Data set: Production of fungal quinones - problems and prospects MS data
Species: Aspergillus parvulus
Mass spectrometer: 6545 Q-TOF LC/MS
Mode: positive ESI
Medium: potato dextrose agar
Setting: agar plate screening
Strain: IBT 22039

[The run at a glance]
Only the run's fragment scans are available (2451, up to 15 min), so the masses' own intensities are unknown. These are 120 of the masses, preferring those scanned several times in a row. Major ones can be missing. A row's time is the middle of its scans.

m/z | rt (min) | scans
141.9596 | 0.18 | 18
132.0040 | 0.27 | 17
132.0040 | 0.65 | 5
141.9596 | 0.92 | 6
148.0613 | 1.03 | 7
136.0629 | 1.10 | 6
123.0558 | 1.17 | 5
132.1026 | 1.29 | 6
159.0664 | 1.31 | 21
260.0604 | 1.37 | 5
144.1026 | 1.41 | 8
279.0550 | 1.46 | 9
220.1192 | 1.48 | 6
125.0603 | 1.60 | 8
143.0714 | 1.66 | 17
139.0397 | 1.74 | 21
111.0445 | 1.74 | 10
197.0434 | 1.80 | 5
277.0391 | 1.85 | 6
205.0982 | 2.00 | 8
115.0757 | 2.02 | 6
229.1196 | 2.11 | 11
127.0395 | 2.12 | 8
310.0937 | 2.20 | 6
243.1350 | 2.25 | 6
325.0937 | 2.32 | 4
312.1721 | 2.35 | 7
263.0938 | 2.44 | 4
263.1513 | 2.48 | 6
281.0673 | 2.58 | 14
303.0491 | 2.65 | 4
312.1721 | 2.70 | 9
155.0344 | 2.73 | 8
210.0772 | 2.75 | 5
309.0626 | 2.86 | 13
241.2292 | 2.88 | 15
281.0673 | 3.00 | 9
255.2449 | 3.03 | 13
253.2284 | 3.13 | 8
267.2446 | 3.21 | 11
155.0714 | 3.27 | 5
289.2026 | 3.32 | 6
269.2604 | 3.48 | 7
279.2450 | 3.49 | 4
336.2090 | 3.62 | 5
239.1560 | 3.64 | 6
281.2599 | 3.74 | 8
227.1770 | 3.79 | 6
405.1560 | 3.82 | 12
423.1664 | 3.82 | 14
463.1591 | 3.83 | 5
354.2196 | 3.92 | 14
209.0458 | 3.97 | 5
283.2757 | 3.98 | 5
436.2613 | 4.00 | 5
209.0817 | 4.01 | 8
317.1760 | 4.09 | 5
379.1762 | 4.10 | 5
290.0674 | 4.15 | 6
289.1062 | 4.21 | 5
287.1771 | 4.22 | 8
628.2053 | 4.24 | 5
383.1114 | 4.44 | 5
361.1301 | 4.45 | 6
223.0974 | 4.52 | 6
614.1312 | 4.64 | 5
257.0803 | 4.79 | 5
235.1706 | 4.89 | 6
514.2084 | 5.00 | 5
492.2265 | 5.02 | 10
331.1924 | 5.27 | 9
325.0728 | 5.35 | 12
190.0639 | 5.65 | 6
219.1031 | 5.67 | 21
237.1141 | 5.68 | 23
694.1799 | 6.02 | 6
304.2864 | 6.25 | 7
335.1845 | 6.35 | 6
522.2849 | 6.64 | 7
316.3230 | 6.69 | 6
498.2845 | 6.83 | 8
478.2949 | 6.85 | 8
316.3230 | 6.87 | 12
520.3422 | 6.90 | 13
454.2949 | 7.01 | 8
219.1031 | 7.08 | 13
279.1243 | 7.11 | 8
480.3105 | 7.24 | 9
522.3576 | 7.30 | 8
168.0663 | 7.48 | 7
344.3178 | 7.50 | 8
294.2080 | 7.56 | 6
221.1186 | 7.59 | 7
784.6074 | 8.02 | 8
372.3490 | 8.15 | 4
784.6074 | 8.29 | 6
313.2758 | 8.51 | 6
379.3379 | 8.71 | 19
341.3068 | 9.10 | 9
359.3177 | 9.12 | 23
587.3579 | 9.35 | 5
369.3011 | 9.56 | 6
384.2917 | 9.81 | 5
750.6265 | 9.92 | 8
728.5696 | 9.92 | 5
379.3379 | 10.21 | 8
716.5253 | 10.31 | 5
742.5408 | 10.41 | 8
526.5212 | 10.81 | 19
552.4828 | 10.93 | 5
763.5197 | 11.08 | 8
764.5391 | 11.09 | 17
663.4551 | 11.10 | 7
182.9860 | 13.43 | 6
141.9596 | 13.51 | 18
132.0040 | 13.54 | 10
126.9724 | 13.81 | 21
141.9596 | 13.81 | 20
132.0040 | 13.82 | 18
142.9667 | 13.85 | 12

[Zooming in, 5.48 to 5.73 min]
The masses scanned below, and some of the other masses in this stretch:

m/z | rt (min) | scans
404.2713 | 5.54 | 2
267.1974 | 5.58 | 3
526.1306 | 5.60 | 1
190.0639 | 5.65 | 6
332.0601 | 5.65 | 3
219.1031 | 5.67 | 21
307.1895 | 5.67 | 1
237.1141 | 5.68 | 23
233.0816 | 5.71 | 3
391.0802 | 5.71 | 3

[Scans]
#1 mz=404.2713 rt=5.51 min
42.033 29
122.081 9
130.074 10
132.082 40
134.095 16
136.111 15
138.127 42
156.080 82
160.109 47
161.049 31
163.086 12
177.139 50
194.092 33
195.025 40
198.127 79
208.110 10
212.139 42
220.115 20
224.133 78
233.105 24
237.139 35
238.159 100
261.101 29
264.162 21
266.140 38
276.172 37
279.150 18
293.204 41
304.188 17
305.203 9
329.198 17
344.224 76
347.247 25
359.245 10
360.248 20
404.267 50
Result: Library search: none. No confident formula. Neutral losses: CH3NO to 359.245. Fragments with one fitting formula: 156.080 C11H10N+, 138.127 C9H16N+, 136.111 C9H14N+, 134.095 C9H12N+, 122.081 C4H12NO3+, 42.033 C2H4N+.

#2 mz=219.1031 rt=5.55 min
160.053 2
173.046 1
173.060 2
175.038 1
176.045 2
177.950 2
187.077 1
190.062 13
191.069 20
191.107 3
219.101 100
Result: Composition C13H15O3+; not identified further.
Fragment ions: 173.060: C11H9O2+ (loss of C2H6O); 175.038: C10H7O3+ (loss of C3H8); 190.062: C11H10O3+•; 191.069: C11H11O3+ (loss of C2H4); 219.101: precursor

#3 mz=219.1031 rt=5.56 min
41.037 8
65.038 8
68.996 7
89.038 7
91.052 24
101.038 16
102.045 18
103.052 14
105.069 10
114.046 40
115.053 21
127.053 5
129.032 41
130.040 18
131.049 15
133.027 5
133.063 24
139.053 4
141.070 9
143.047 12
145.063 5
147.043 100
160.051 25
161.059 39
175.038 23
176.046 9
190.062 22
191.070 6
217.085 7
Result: Composition C13H15O3+; not identified further.
Fragment ions: 65.038: C5H5+; 68.996: C3HO2+; 89.038: C7H5+; 101.038: C8H5+; 102.045: C8H6+•; 105.069: C8H9+; 114.046: C9H6+•; 115.053: C9H7+; 127.053: C10H7+ (loss of C3H8O3); 129.032: C9H5O+ (loss of C4H10O2); 130.040: C9H6O+•; 131.049: C9H7O+ (loss of C4H8O2); 133.027: C8H5O2+ (loss of C5H10O); 133.063: C9H9O+ (loss of C4H6O2); 139.053: C11H7+; 143.047: C10H7O+ (loss of C3H8O2); 145.063: C10H9O+ (loss of C3H6O2); 147.043: C9H7O2+ (loss of C4H8O); 160.051: C10H8O2+•; 161.059: C10H9O2+ (loss of C3H6O); 175.038: C10H7O3+ (loss of C3H8); 190.062: C11H10O3+•

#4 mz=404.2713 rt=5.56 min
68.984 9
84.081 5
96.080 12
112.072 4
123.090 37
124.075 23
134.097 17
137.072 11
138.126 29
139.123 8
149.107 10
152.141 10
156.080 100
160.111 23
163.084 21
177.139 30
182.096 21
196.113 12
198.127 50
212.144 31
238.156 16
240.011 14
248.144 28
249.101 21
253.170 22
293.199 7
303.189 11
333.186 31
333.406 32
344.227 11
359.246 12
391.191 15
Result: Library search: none. No confident formula. Neutral losses: CH3NO to 359.246. Fragments with one fitting formula: 160.111 C11H14N+, 156.080 C11H10N+, 139.123 C8H15N2+, 138.126 C9H16N+, 123.090 C7H11N2+, 96.080 C6H10N+.

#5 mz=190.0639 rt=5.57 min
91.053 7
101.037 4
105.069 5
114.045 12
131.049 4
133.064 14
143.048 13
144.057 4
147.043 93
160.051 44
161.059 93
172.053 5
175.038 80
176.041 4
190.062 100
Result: Probably not a sample metabolite as such: calcium adduct ion, CaC5H14N2O3+.

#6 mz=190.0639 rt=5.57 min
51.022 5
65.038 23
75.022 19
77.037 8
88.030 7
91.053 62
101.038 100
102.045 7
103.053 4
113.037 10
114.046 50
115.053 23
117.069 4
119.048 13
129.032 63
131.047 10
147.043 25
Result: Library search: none. Formula candidates: C7H13NO3P+, score 0.31. Fragments with one fitting formula: 65.038 C5H5+, 51.022 C4H3+.

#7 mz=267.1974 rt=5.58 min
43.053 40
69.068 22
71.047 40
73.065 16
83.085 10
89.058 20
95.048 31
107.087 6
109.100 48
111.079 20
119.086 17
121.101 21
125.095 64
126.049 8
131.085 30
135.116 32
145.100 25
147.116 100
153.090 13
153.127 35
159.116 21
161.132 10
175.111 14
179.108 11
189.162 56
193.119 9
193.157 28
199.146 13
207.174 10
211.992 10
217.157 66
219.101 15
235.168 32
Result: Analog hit: methyl (2E,6E,10R)-10,11-dihydroxy-3,7,11-trimethyldodeca-2,6-dienoate | COC(=O)C=C(C)CCC=C(C)CCC(O)C(C)(C)O | [M+H]+ | delta -18.0106 | -H2O. That gives C16H27O3+. Treat the relationship as a lead only.
Fragment ions: 83.085: C6H11+; 95.048: C6H7O+; 109.100: C8H13+; 111.079: C7H11O+; 121.101: C9H13+; 125.095: C8H13O+; 131.085: C10H11+; 135.116: C10H15+; 145.100: C11H13+; 147.116: C11H15+; 153.127: C10H17O+; 189.162: C14H21+ (loss of C2H6O3); 193.157: C13H21O+ (loss of C3H6O2); 199.146: C15H19+; 207.174: C14H23O+ (loss of C2H4O2); 217.157: C15H21O+; 235.168: C15H23O2+ (loss of CH4O)

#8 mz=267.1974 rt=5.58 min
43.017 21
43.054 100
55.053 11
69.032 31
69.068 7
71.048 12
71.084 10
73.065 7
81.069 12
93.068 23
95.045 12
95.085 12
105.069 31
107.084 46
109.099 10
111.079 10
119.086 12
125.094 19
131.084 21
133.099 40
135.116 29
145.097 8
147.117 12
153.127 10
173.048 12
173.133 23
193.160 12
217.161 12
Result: Best ion formula, uncertain: C16H27O3+.
Ranked candidates for C16H26O3 [M+H]+: COC(=O)C=C(C)CCC=C(C)CCC1OC1(C)C, p=46%; COC(=O)C=C(C)CCC=C(C)CCCC1OC1C, p=5%; COC(=O)C=C(C)CCC=C(C)C1CCC(C)(C)O1, p=5%; not listed, p=44%
Fragment ions: 43.017: C2H3O+; 43.054: C3H7+; 69.032: C4H5O+; 71.048: C4H7O+; 71.084: C5H11+; 73.065: C4H9O+; 81.069: C6H9+; 95.085: C7H11+; 105.069: C8H9+; 107.084: C8H11+; 111.079: C7H11O+; 131.084: C10H11+; 135.116: C10H15+

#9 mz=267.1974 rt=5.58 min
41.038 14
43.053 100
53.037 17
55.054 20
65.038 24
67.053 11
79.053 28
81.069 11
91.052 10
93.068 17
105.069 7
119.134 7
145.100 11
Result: Best ion formula, uncertain: C16H27O3+.
Fragment ions: 41.038: C3H5+; 43.053: C3H7+; 55.054: C4H7+; 65.038: C5H5+; 79.053: C6H7+; 81.069: C6H9+; 93.068: C7H9+; 105.069: C8H9+; 145.100: C11H13+

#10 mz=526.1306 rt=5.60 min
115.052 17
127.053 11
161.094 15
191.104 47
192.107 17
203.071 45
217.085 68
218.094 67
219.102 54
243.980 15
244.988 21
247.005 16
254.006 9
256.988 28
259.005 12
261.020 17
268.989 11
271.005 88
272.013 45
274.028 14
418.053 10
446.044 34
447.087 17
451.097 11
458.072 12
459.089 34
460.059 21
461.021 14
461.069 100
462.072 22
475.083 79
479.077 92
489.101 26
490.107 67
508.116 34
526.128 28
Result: Ion C20H19F3N7O7+; neutral C20H18F3N7O7, RDBE 14; structure open.
Fragment ions: 127.053: C10H7+; 243.980: C4HF3N3O6+; 418.053: C15H9FN7O7+; 446.044: C17H7F3N7O5+; 458.072: C19H12F2N6O6+•; 460.059: C18H9F3N7O5+; 475.083: C19H12F3N7O5+•; 490.107: C20H15F3N7O5+ (loss of 2 H2O); 508.116: C20H17F3N7O6+ (loss of H2O); 526.128: precursor

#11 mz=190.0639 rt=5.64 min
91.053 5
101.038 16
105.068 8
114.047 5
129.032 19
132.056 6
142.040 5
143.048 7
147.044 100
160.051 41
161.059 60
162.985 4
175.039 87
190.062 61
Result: Probably not a sample metabolite as such: calcium adduct ion, CaC5H14N2O3+.

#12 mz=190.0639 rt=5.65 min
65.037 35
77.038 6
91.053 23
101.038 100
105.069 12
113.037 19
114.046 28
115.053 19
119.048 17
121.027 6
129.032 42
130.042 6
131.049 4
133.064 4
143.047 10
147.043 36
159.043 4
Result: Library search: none. Formula candidates: C7H13NO3P+, score 0.36; C8H13ClNO2+, score 0.14. Fragments with one fitting formula: 65.037 C5H5+.

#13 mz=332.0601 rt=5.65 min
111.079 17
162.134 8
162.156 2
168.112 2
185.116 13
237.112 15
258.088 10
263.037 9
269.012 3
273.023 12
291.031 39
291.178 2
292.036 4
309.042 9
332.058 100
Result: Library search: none. Formula candidates: C16H17Cl2NNaO+, score 0.09.

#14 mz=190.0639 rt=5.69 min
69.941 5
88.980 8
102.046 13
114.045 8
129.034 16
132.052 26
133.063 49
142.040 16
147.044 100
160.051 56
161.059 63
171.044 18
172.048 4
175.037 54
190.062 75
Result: Probably not a sample metabolite as such: calcium adduct ion, CaC5H14N2O3+.

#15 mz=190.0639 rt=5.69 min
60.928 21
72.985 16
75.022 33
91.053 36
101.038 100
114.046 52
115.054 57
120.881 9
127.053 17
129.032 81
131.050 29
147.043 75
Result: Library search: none. Formula candidates: C7H13NO3P+, score 0.32; C8H13ClNO2+, score 0.14. Fragments with one fitting formula: 115.054 C9H7+, 101.038 C8H5+.

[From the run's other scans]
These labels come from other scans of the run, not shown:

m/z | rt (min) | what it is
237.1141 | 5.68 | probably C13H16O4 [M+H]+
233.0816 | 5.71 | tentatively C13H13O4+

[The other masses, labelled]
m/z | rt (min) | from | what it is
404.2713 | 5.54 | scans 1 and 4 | unassigned
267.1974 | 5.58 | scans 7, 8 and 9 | C16H27O3+
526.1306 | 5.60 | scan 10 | C20H19F3N7O7+
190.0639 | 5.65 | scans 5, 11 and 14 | probably a calcium adduct ion
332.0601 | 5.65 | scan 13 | unassigned
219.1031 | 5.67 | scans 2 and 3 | C13H15O3+
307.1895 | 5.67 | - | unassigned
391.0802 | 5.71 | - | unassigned